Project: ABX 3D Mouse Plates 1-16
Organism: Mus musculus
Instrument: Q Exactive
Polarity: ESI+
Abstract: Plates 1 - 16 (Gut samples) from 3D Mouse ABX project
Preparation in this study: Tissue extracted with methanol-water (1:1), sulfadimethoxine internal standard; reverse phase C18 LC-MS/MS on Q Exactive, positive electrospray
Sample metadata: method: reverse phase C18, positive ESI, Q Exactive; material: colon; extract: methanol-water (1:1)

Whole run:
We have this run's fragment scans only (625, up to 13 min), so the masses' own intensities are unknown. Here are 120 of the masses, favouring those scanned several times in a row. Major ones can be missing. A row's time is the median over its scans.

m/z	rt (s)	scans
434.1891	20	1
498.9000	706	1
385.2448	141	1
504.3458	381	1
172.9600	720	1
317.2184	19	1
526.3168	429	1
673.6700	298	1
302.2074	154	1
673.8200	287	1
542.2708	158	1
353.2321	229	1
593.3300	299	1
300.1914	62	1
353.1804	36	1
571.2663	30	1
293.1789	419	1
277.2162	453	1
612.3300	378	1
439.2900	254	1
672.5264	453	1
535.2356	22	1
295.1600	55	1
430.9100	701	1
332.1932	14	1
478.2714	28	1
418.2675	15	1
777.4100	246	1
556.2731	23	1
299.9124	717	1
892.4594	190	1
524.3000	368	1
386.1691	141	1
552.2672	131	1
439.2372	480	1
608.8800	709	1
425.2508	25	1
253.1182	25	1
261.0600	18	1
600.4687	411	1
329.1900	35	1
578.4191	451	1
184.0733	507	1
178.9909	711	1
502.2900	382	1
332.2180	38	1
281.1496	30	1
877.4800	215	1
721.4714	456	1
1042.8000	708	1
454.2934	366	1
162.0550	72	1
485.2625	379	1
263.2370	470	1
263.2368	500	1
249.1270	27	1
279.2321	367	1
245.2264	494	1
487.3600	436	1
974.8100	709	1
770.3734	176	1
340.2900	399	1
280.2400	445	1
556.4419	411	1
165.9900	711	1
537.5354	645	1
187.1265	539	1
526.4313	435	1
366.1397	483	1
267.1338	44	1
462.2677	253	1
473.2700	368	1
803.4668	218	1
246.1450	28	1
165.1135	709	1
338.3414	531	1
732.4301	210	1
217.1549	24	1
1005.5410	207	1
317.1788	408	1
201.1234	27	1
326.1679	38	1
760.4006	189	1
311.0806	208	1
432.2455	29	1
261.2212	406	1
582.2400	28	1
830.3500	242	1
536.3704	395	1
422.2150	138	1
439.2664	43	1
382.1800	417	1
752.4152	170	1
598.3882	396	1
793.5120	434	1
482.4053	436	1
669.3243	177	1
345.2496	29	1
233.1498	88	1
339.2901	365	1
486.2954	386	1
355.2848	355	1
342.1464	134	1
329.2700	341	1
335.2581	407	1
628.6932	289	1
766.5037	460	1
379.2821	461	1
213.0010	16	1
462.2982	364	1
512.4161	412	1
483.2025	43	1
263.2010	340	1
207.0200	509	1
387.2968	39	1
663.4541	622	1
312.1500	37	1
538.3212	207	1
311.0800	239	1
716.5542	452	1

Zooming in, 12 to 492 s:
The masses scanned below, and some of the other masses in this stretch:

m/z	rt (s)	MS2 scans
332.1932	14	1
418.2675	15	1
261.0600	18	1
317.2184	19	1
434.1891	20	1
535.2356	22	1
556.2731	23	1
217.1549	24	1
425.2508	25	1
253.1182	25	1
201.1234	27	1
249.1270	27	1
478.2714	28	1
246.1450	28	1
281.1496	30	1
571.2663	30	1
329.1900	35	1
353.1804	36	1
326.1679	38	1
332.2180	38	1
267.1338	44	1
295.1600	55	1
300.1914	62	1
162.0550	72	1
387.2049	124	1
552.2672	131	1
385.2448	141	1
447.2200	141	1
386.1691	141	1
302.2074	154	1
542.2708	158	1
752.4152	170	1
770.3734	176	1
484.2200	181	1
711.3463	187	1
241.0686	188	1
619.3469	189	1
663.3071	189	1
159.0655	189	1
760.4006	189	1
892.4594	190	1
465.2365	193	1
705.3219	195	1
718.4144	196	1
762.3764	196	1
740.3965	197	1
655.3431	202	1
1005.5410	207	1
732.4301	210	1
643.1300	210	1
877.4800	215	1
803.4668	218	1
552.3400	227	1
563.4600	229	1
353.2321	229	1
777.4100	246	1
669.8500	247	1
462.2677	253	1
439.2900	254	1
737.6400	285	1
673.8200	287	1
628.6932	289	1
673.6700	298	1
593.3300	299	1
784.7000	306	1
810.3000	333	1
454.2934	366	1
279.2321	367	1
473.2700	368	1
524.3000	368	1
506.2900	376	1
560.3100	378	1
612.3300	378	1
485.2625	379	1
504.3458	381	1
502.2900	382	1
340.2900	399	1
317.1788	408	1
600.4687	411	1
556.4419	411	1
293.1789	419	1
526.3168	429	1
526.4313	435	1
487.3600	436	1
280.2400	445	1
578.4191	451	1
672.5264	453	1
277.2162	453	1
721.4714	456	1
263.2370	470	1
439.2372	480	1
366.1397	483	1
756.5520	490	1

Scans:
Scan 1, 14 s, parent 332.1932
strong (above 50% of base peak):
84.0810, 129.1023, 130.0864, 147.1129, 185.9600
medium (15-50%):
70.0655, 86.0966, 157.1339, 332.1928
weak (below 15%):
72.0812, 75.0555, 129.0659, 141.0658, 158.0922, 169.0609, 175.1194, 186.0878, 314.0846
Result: Likely formula C13H25N5O5 ([M+H]+, ion C13H26N5O5+). Estimated probability 0.97. Likely class: Polypeptides.
Chance of each structure for C13H25N5O5 [M+H]+:
  Gly-Gln-Lys, NCCCCC(NC(=O)C(CCC(N)=O)NC(=O)CN)C(=O)O (15%)
  none of these (85%)
Assigned peaks:
  70.0655 C4H8N+
  72.0812 C4H10N+
  75.0555 C2H7N2O+
  84.0810 C5H10N+
  86.0966 C5H12N+
  129.0659 C5H9N2O2+
  129.1023 C6H13N2O+
  130.0864 C6H12NO2+
  141.0658 C6H9N2O2+
  147.1129 C6H15N2O2+
  157.1339 C8H17N2O+
  158.0922 C6H12N3O2+
  169.0609 C7H9N2O3+
  175.1194 C6H15N4O2+
  186.0878 C7H12N3O3+
  332.1928 precursor

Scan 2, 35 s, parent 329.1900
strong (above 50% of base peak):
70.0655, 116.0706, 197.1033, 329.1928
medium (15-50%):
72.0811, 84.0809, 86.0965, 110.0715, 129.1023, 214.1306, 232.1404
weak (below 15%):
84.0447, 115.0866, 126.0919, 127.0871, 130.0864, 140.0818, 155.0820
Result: Fragments with one fitting formula: 155.0820 C7H11N2O2+, 130.0864 C6H12NO2+, 129.1023 C6H13N2O+, 127.0871 C6H11N2O+, 126.0919 C7H12NO+, 116.0706 C5H10NO2+, 115.0866 C5H11N2O+, 110.0715 C5H8N3+, 86.0965 C5H12N+, 84.0809 C5H10N+, 84.0447 C4H6NO+, 72.0811 C4H10N+, 70.0655 C4H8N+.

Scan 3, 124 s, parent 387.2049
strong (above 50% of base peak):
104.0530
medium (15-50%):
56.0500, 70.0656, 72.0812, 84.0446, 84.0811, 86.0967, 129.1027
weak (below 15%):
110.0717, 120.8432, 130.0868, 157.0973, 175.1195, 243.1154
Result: Fragments with one fitting formula: 157.0973 C7H13N2O2+, 129.1027 C6H13N2O+, 110.0717 C5H8N3+, 86.0967 C5H12N+, 84.0811 C5H10N+, 84.0446 C4H6NO+, 72.0812 C4H10N+, 70.0656 C4H8N+, 56.0500 C3H6N+.

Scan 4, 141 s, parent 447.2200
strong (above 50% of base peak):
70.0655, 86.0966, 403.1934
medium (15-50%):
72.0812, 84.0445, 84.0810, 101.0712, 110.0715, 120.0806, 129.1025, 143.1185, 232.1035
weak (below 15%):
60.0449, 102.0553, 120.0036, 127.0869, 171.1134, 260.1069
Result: Fragments with one fitting formula: 171.1134 C8H15N2O2+, 143.1185 C7H15N2O+, 129.1025 C6H13N2O+, 127.0869 C6H11N2O+, 120.0806 C8H10N+, 110.0715 C5H8N3+, 102.0553 C4H8NO2+, 101.0712 C4H9N2O+, 86.0966 C5H12N+, 84.0810 C5H10N+, 84.0445 C4H6NO+, 72.0812 C4H10N+, 70.0655 C4H8N+, 60.0449 C2H6NO+. Tentative formulas, best first: C17H31N6O8+ 0.26.

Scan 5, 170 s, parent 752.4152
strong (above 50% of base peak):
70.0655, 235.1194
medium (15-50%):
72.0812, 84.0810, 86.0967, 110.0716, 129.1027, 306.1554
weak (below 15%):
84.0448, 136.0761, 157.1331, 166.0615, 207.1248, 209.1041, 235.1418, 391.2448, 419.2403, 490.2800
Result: Fragments with one fitting formula: 129.1027 C6H13N2O+, 110.0716 C5H8N3+, 86.0967 C5H12N+, 84.0810 C5H10N+, 84.0448 C4H6NO+, 72.0812 C4H10N+, 70.0655 C4H8N+.

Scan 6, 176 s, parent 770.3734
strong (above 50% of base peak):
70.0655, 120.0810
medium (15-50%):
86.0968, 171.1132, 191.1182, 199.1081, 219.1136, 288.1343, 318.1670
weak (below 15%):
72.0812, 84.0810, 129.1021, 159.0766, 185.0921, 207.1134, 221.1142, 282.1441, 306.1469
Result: Likely formula C37H51N7O11 ([M+H]+, ion C37H52N7O11+). Estimated probability 0.89. Likely class: Carboxylic acids and derivatives.
Chance of each structure for C37H51N7O11 [M+H]+:
  CC(NC(=O)C(N)Cc1ccccc1)C(=O)NC(CO)C(=O)NC(Cc1ccccc1)C(=O)N1CCCC1C(=O)NC(C(=O)NC(C(=O)O)C(C)O)C(C)O (in silico) (19%)
  none of these (81%)
Assigned peaks:
  70.0655 C4H8N+
  72.0812 C4H10N+
  84.0810 C5H10N+
  86.0968 C5H12N+
  120.0810 C8H10N+
  129.1021 C6H13N2O+
  159.0766 C6H11N2O3+
  171.1132 C8H15N2O2+
  185.0921 C8H13N2O3+
  191.1182 C11H15N2O+
  199.1081 C9H15N2O3+
  207.1134 C11H15N2O2+
  219.1136 C12H15N2O2+
  288.1343 C15H18N3O3+
  306.1469 C16H16N7+

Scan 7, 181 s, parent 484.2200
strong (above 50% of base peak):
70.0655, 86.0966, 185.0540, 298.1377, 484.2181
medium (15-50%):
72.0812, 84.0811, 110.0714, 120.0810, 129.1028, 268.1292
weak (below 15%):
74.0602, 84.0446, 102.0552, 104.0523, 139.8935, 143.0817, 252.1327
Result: Fragments with one fitting formula: 143.0817 C6H11N2O2+, 129.1028 C6H13N2O+, 120.0810 C8H10N+, 110.0714 C5H8N3+, 102.0552 C4H8NO2+, 86.0966 C5H12N+, 84.0811 C5H10N+, 84.0446 C4H6NO+, 74.0602 C3H8NO+, 72.0812 C4H10N+, 70.0655 C4H8N+.

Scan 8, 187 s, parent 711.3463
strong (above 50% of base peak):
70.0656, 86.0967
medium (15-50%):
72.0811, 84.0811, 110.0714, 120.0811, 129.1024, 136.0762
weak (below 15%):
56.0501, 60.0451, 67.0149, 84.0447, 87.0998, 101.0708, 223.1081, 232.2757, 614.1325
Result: Fragments with one fitting formula: 136.0762 C8H10NO+, 129.1024 C6H13N2O+, 120.0811 C8H10N+, 110.0714 C5H8N3+, 101.0708 C4H9N2O+, 86.0967 C5H12N+, 84.0811 C5H10N+, 84.0447 C4H6NO+, 72.0811 C4H10N+, 70.0656 C4H8N+, 56.0501 C3H6N+.

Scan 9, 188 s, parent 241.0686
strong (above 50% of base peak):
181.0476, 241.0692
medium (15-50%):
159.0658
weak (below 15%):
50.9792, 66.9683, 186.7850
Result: Likely triacetin, CC(=O)OCC(COC(C)=O)OC(C)=O or a close isomer (C9H14O6, [M+Na]+). Estimated probability 0.81.
Chance of each structure for C9H14O6 [M+Na]+:
  triacetin, CC(=O)OCC(COC(C)=O)OC(C)=O (44%)
  dimethyl 3-acetyloxypentanedioate, COC(=O)CC(CC(=O)OC)OC(C)=O (5%)
  none of these (51%)
Assigned peaks:
  159.0658 C7H11O4+
  181.0476 C7H10NaO4+
  241.0692 precursor

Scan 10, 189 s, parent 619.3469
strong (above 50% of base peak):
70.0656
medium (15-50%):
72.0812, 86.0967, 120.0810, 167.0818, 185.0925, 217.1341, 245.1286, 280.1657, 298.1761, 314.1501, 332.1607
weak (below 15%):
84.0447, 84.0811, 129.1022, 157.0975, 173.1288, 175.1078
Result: Likely formula C30H46N6O8 ([M+H]+, ion C30H47N6O8+). Estimated probability 0.75.
Chance of each structure for C30H46N6O8 [M+H]+:
  CC(C)CC(NC(=O)C(CO)NC(=O)C1CCCN1C(=O)C(N)Cc1ccccc1)C(=O)NC(C(=O)NCC(=O)O)C(C)C (in silico) (10%)
  CCC(C)C(NC(=O)C(CO)NC(=O)C1CCCN1C(=O)C(N)Cc1ccccc1)C(=O)NC(C(=O)NCC(=O)O)C(C)C (in silico) (3%)
  none of these (87%)
Assigned peaks:
  70.0656 C4H8N+
  72.0812 C4H10N+
  84.0447 C4H6NO+
  84.0811 C5H10N+
  86.0967 C5H12N+
  120.0810 C8H10N+
  129.1022 C6H13N2O+
  157.0975 C7H13N2O2+
  167.0818 C8H11N2O2+
  173.1288 C8H17N2O2+
  175.1078 C7H15N2O3+
  185.0925 C8H13N2O3+
  217.1341 C13H17N2O+
  245.1286 C14H17N2O2+
  280.1657 C14H22N3O3+
  298.1761 C14H24N3O4+
  314.1501 C17H20N3O3+
  332.1607 C17H22N3O4+

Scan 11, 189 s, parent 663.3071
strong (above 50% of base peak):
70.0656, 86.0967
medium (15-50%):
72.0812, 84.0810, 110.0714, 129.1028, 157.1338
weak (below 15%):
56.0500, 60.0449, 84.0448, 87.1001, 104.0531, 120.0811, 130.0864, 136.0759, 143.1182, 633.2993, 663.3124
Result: Fragments with one fitting formula: 157.1338 C8H17N2O+, 143.1182 C7H15N2O+, 136.0759 C8H10NO+, 129.1028 C6H13N2O+, 120.0811 C8H10N+, 110.0714 C5H8N3+, 86.0967 C5H12N+, 84.0810 C5H10N+, 84.0448 C4H6NO+, 72.0812 C4H10N+, 70.0656 C4H8N+.

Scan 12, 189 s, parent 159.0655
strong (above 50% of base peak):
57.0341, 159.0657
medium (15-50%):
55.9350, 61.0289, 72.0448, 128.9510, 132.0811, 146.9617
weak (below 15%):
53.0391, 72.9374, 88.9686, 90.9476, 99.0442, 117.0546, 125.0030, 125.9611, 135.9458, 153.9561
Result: Tentative composition C7H11O4+. Possibly formed in the source.

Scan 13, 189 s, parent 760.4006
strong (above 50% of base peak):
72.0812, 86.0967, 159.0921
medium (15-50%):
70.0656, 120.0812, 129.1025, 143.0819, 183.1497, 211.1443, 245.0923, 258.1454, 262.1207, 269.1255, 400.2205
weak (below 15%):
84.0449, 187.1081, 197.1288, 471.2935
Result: Likely formula C35H53N9O10 ([M+H]+, ion C35H54N9O10+). Estimated probability 0.77. Likely class: Polypeptides.
Assigned peaks:
  70.0656 C4H8N+
  72.0812 C4H10N+
  84.0449 C4H6NO+
  86.0967 C5H12N+
  120.0812 C8H10N+
  129.1025 C6H13N2O+
  143.0819 C6H11N2O2+
  159.0921 C10H11N2+
  183.1497 C10H19N2O+
  187.1081 C8H15N2O3+
  197.1288 C10H17N2O2+
  211.1443 C11H19N2O2+
  245.0923 C13H13N2O3+
  258.1454 C11H20N3O4+

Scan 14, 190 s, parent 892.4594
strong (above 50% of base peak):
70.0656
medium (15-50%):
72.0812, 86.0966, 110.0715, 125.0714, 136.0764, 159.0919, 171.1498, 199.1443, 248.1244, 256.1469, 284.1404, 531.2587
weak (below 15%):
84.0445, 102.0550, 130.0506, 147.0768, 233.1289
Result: Tentatively CC(C)C(N)C(=O)NC(C(=O)NC(Cc1ccc(O)cc1)C(=O)N1CCCC1C(=O)NC(Cc1c[nH]c2ccccc12)C(=O)NC(C(=O)NC(CCC(N)=O)C(=O)O)C(C)O)C(C)C or a related isomer (C44H61N9O11, [M+H]+). Estimated probability 0.59.
Assigned peaks:
  70.0656 C4H8N+
  72.0812 C4H10N+
  84.0445 C4H6NO+
  86.0966 C5H12N+
  102.0550 C4H8NO2+
  110.0715 C5H8N3+
  125.0714 C6H9N2O+
  130.0506 C5H8NO3+
  136.0764 C8H10NO+
  147.0768 C5H11N2O3+
  159.0919 C10H11N2+
  171.1498 C9H19N2O+
  199.1443 C10H19N2O2+
  233.1289 C13H17N2O2+
  248.1244 C9H18N3O5+
  256.1469 C17H20O2+•
  284.1404 C16H18N3O2+

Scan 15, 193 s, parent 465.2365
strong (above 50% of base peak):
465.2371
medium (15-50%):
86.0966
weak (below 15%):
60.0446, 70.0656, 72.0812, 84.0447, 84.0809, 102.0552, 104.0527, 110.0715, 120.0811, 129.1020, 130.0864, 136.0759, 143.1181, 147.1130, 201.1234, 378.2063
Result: Fragments with one fitting formula: 147.1130 C6H15N2O2+, 143.1181 C7H15N2O+, 136.0759 C8H10NO+, 130.0864 C6H12NO2+, 120.0811 C8H10N+, 110.0715 C5H8N3+, 102.0552 C4H8NO2+, 86.0966 C5H12N+, 84.0809 C5H10N+, 84.0447 C4H6NO+, 72.0812 C4H10N+, 70.0656 C4H8N+.

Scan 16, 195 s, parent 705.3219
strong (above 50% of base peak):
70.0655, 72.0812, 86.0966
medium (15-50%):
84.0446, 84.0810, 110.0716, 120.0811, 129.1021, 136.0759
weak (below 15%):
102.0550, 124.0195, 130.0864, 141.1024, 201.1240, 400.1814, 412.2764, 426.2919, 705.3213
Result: Tentative composition C31H50KN6O10+. Another ion of the same compound would help confirm this. Estimated probability 0.68.
Assigned peaks:
  70.0655 C4H8N+
  72.0812 C4H10N+
  84.0446 C4H6NO+
  84.0810 C5H10N+
  86.0966 C5H12N+
  102.0550 C4H8NO2+
  110.0716 C5H8N3+
  120.0811 C8H10N+
  129.1021 C6H13N2O+
  130.0864 C6H12NO2+
  136.0759 C8H10NO+
  141.1024 C7H13N2O+
  201.1240 C9H17N2O3+
  705.3213 precursor

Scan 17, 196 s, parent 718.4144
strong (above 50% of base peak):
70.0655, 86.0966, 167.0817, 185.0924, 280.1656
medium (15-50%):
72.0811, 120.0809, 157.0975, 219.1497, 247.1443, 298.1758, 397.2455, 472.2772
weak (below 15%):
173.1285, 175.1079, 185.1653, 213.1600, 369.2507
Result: Likely formula C35H55N7O9 ([M+H]+, ion C35H56N7O9+). Estimated probability 0.73.
Assigned peaks:
  70.0655 C4H8N+
  72.0811 C4H10N+
  86.0966 C5H12N+
  120.0809 C8H10N+
  157.0975 C7H13N2O2+
  167.0817 C8H11N2O2+
  173.1285 C8H17N2O2+
  175.1079 C7H15N2O3+
  185.0924 C8H13N2O3+
  185.1653 C10H21N2O+
  213.1600 C11H21N2O2+
  219.1497 C13H19N2O+
  247.1443 C14H19N2O2+
  280.1656 C14H22N3O3+
  298.1758 C14H24N3O4+
  369.2507 C18H33N4O4+
  397.2455 C19H33N4O5+
  472.2772 C21H38N5O7+

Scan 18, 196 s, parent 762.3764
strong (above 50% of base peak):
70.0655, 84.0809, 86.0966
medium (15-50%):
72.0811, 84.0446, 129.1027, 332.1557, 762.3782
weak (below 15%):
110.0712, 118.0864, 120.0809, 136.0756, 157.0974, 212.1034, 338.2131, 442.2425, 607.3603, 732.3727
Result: Appears at about the same time as scan 17, and the two masses fit one molecule, C35H55N7O9, as [M+H]+ there and [M+2Na-H]+ here. Going by this scan only: Fragments with one fitting formula: 157.0974 C7H13N2O2+, 136.0756 C8H10NO+, 129.1027 C6H13N2O+, 120.0809 C8H10N+, 118.0864 C5H12NO2+, 110.0712 C5H8N3+, 86.0966 C5H12N+, 84.0809 C5H10N+, 84.0446 C4H6NO+, 72.0811 C4H10N+, 70.0655 C4H8N+.

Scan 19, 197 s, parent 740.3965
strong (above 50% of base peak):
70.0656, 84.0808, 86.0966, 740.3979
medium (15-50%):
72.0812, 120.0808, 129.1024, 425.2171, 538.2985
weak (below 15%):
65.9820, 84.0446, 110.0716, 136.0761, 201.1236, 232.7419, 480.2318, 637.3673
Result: Appears at about the same time as scan 17, and the two masses fit one molecule, C35H55N7O9, as [M+H]+ there and [M+Na]+ here. The ion is then C35H55N7NaO9+.
Assigned peaks:
  70.0656 C4H8N+
  72.0812 C4H10N+
  84.0446 C4H6NO+
  84.0808 C5H10N+
  86.0966 C5H12N+
  110.0716 C5H8N3+
  120.0808 C8H10N+
  129.1024 C6H13N2O+
  136.0761 C8H10NO+
  201.1236 C9H17N2O3+
  740.3979 precursor

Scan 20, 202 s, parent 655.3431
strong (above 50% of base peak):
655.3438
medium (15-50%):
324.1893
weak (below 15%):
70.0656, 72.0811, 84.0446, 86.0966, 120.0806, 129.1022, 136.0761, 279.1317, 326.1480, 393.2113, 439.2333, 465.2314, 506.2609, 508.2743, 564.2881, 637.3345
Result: Likely formula C31H48N6O8 ([M+Na]+, ion C31H48N6NaO8+). Another ion of the same compound would help confirm this. Estimated probability 0.86.
Assigned peaks:
  70.0656 C4H8N+
  72.0811 C4H10N+
  84.0446 C4H6NO+
  86.0966 C5H12N+
  120.0806 C8H10N+
  129.1022 C6H13N2O+
  136.0761 C8H10NO+
  279.1317 C12H20N2NaO4+
  326.1480 C16H21N3NaO3+
  465.2314 C20H34N4NaO7+
  508.2743 C22H39N5NaO7+
  564.2881 C24H41N6NaO8+•
  637.3345 C31H46N6NaO7+
  655.3438 precursor

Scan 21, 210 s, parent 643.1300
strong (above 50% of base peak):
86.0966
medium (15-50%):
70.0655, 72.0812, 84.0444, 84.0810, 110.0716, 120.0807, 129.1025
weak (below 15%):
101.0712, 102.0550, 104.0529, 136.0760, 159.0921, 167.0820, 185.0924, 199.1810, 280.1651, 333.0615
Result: Fragments with one fitting formula: 167.0820 C8H11N2O2+, 159.0921 C10H11N2+, 136.0760 C8H10NO+, 129.1025 C6H13N2O+, 120.0807 C8H10N+, 110.0716 C5H8N3+, 102.0550 C4H8NO2+, 101.0712 C4H9N2O+, 86.0966 C5H12N+, 84.0810 C5H10N+, 84.0444 C4H6NO+, 72.0812 C4H10N+, 70.0655 C4H8N+.

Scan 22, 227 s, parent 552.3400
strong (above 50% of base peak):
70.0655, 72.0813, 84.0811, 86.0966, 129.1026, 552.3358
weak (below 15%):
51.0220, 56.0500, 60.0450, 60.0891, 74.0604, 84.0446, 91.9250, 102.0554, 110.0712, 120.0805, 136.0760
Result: Fragments with one fitting formula: 136.0760 C8H10NO+, 129.1026 C6H13N2O+, 120.0805 C8H10N+, 110.0712 C5H8N3+, 102.0554 C4H8NO2+, 86.0966 C5H12N+, 84.0811 C5H10N+, 84.0446 C4H6NO+, 74.0604 C3H8NO+, 72.0813 C4H10N+, 70.0655 C4H8N+, 60.0450 C2H6NO+, 56.0500 C3H6N+. Tentative formulas, best first: C27H46N5O7+ 0.11.

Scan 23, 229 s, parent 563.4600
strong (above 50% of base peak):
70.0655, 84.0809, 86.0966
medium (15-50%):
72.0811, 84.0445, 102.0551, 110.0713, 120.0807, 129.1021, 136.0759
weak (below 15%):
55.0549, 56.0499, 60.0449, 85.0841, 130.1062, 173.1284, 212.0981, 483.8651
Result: Fragments with one fitting formula: 136.0759 C8H10NO+, 120.0807 C8H10N+, 110.0713 C5H8N3+, 102.0551 C4H8NO2+, 86.0966 C5H12N+, 84.0809 C5H10N+, 84.0445 C4H6NO+, 72.0811 C4H10N+, 70.0655 C4H8N+, 60.0449 C2H6NO+, 56.0499 C3H6N+, 55.0549 C4H7+.

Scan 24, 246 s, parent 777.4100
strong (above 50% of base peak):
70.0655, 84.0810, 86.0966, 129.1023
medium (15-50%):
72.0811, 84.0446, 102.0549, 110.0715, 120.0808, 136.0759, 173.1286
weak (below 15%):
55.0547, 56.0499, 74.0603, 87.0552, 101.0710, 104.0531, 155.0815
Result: Tentative composition C36H65N4O10S2+. Another ion of the same compound would help confirm this. Estimated probability 0.73.
Assigned peaks:
  55.0547 C4H7+
  56.0499 C3H6N+
  70.0655 C4H8N+
  72.0811 C4H10N+
  74.0603 C3H8NO+
  84.0446 C4H6NO+
  84.0810 C5H10N+
  86.0966 C5H12N+
  87.0552 C3H7N2O+
  101.0710 C4H9N2O+
  102.0549 C4H8NO2+
  104.0531 C4H10NS+
  110.0715 C5H8N3+
  120.0808 C8H10N+
  129.1023 C6H13N2O+
  136.0759 C8H10NO+
  155.0815 C7H11N2O2+
  173.1286 C8H17N2O2+

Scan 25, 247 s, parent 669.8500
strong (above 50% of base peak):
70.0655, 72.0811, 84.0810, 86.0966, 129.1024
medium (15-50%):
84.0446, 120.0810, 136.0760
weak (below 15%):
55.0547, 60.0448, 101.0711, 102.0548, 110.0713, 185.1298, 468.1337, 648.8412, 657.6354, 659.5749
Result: Fragments with one fitting formula: 136.0760 C8H10NO+, 129.1024 C6H13N2O+, 120.0810 C8H10N+, 110.0713 C5H8N3+, 102.0548 C4H8NO2+, 101.0711 C4H9N2O+, 86.0966 C5H12N+, 84.0810 C5H10N+, 84.0446 C4H6NO+, 72.0811 C4H10N+, 70.0655 C4H8N+, 60.0448 C2H6NO+.

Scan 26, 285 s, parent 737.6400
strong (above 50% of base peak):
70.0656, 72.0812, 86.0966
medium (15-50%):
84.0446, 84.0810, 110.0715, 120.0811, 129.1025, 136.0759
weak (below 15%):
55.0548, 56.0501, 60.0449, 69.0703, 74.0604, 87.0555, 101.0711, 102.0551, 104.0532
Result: Tentative formulas, best first: C44H85N2O6+ 0.56. If C44H85N2O6+: assigned ions: 136.0759 C8H10NO+, 129.1025 C6H13N2O+, 120.0811 C8H10N+, 102.0551 C4H8NO2+, 101.0711 C4H9N2O+, 87.0555 C3H7N2O+, 86.0966 C5H12N+, 84.0810 C5H10N+, 84.0446 C4H6NO+, 74.0604 C3H8NO+, 72.0812 C4H10N+, 70.0656 C4H8N+, 69.0703 C5H9+, 60.0449 C2H6NO+, 56.0501 C3H6N+, 55.0548 C4H7+.

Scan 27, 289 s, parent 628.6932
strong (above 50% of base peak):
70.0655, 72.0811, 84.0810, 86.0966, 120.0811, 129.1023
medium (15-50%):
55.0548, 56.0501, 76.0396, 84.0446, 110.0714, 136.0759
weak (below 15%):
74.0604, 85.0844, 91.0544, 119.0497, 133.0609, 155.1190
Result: Fragments with one fitting formula: 136.0759 C8H10NO+, 129.1023 C6H13N2O+, 120.0811 C8H10N+, 110.0714 C5H8N3+, 91.0544 C7H7+, 86.0966 C5H12N+, 84.0810 C5H10N+, 84.0446 C4H6NO+, 76.0396 C2H6NO2+, 74.0604 C3H8NO+, 72.0811 C4H10N+, 70.0655 C4H8N+, 56.0501 C3H6N+, 55.0548 C4H7+.

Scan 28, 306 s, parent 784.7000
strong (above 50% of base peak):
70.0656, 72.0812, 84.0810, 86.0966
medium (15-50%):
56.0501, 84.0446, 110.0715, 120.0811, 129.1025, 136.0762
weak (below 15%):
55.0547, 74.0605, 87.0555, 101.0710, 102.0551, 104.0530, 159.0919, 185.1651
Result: Fragments with one fitting formula: 159.0919 C10H11N2+, 136.0762 C8H10NO+, 129.1025 C6H13N2O+, 120.0811 C8H10N+, 110.0715 C5H8N3+, 102.0551 C4H8NO2+, 101.0710 C4H9N2O+, 87.0555 C3H7N2O+, 86.0966 C5H12N+, 84.0810 C5H10N+, 84.0446 C4H6NO+, 74.0605 C3H8NO+, 72.0812 C4H10N+, 70.0656 C4H8N+, 56.0501 C3H6N+, 55.0547 C4H7+.

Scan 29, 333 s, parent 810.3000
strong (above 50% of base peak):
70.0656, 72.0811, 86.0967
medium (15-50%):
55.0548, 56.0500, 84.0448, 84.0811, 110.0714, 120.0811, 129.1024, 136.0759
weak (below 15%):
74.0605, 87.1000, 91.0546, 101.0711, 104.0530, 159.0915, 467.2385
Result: Fragments with one fitting formula: 159.0915 C10H11N2+, 136.0759 C8H10NO+, 129.1024 C6H13N2O+, 120.0811 C8H10N+, 110.0714 C5H8N3+, 101.0711 C4H9N2O+, 91.0546 C7H7+, 86.0967 C5H12N+, 84.0811 C5H10N+, 84.0448 C4H6NO+, 74.0605 C3H8NO+, 72.0811 C4H10N+, 70.0656 C4H8N+, 56.0500 C3H6N+, 55.0548 C4H7+.

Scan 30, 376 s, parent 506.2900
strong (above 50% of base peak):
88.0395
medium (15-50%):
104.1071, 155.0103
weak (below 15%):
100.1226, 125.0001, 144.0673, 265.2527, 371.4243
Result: Tentatively the lipid LPS O-18:3 (C24H44NO8P, [M+H]+). Estimated probability 0.53.
Assigned peaks:
  88.0395 C3H6NO2+
  104.1071 C5H14NO+
  155.0103 C3H8O5P+
  265.2527 C18H33O+

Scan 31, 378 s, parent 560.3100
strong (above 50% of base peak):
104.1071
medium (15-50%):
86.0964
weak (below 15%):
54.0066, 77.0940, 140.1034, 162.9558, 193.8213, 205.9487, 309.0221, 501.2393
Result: Likely the lipid LPC 18:1 (C26H52NO7P, [M+K]+). Estimated probability 0.88.
Assigned peaks:
  86.0964 C5H12N+
  104.1071 C5H14NO+
  162.9558 C2H5KO4P+
  501.2393 C23H43KO7P+

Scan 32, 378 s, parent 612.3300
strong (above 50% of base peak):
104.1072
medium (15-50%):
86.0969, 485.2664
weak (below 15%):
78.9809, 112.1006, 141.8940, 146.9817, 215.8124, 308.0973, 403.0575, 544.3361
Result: Fragments with one fitting formula: 104.1072 C5H14NO+, 86.0969 C5H12N+.

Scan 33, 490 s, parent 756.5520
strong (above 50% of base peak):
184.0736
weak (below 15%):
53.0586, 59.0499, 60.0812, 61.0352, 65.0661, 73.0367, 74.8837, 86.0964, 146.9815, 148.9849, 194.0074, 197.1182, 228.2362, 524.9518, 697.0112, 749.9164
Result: Lipid PC 34:3 (C42H78NO8P, [M+H]+); chains and positions are not fixed. This scan alone may not settle the call. Estimated probability 0.91.
Assigned peaks:
  59.0499 C3H7O+
  60.0812 C3H10N+
  86.0964 C5H12N+
  184.0736 C5H15NO4P+
  197.1182 C11H17O3+

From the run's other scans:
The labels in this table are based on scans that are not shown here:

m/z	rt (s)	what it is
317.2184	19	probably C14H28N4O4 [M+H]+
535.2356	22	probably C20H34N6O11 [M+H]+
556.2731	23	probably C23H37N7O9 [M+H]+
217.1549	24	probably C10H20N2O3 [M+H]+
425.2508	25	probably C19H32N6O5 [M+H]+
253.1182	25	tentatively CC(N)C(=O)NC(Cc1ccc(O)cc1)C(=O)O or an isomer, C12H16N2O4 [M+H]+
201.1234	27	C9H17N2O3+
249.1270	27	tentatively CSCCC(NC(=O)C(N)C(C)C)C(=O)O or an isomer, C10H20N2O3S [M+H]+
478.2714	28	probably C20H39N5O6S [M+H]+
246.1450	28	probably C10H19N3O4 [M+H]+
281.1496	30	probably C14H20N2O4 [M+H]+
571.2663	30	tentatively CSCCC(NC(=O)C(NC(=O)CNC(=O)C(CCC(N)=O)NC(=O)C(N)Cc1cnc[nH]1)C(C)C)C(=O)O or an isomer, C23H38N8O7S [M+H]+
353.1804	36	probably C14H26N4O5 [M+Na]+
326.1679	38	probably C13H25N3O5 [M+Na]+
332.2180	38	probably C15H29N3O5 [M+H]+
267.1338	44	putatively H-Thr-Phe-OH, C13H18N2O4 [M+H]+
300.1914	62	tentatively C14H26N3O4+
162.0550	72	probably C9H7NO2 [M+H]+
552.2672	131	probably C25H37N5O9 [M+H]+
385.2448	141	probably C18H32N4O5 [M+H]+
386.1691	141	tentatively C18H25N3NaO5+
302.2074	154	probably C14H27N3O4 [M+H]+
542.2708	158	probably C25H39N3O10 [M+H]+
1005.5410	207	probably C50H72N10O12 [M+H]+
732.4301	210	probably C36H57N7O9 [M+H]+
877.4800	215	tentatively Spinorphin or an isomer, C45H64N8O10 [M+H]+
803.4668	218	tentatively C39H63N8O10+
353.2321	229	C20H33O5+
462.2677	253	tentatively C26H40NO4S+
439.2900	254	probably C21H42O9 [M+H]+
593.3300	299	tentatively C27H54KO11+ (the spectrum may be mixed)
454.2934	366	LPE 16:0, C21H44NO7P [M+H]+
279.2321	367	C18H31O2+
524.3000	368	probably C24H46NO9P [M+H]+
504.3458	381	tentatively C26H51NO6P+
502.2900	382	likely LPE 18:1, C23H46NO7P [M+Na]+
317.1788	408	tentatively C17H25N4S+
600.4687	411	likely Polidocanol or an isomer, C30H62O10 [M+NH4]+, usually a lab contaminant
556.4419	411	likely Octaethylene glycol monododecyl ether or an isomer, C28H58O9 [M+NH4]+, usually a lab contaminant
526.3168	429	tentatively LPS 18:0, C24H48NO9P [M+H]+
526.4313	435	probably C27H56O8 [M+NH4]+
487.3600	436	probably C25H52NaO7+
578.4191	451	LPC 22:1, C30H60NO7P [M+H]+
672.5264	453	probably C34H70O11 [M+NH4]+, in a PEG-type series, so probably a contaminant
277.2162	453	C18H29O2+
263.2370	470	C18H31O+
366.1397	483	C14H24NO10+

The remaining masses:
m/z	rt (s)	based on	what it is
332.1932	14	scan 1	probably C13H25N5O5 [M+H]+
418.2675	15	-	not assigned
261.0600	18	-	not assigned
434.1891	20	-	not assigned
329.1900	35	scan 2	not assigned
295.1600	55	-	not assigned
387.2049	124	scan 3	not assigned
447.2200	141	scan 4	not assigned
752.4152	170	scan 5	not assigned
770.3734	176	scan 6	probably C37H51N7O11 [M+H]+
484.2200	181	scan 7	not assigned
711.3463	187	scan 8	not assigned
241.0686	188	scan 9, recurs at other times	likely triacetin or an isomer, C9H14O6 [M+Na]+ (perhaps background, or a peak's tail)
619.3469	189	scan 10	probably C30H46N6O8 [M+H]+
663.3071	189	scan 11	not assigned
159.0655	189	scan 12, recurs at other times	tentatively C7H11O4+ (perhaps background, or a peak's tail)
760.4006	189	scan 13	probably C35H53N9O10 [M+H]+
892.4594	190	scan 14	tentatively CC(C)C(N)C(=O)NC(C(=O)NC(Cc1ccc(O)cc1)C(=O)N1CCCC1C(=O)NC(Cc1c[nH]c2ccccc12)C(=O)NC(C(=O)NC(CCC(N)=O)C(=O)O)C(C)O)C(C)C or an isomer, C44H61N9O11 [M+H]+
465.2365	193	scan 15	not assigned
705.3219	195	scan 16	tentatively C31H50KN6O10+
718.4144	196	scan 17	probably C35H55N7O9 [M+H]+
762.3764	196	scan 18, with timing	probably [M+2Na-H]+ of the molecule that gives 718.4144 (C35H55N7O9)
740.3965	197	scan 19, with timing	probably [M+Na]+ of the molecule that gives 718.4144 (C35H55N7O9)
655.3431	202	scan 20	probably C31H48N6O8 [M+Na]+
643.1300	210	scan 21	not assigned
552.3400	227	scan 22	not assigned
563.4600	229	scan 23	not assigned
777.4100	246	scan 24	tentatively C36H65N4O10S2+
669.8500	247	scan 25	not assigned
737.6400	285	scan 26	not assigned
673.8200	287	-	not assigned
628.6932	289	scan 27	not assigned
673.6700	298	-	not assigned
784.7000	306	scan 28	not assigned
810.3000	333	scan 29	not assigned
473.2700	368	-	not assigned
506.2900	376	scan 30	tentatively LPS O-18:3, C24H44NO8P [M+H]+
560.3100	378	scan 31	likely LPC 18:1, C26H52NO7P [M+K]+
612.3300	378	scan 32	not assigned
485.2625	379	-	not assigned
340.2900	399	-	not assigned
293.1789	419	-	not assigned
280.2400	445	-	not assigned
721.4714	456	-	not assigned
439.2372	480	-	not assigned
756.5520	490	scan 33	likely PC 34:3, C42H78NO8P [M+H]+

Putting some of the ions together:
- At 196 s, 3 masses probably come from one molecule, C35H55N7O9: 718.4144 [M+H]+, 740.3965 [M+Na]+ and 762.3764 [M+2Na-H]+.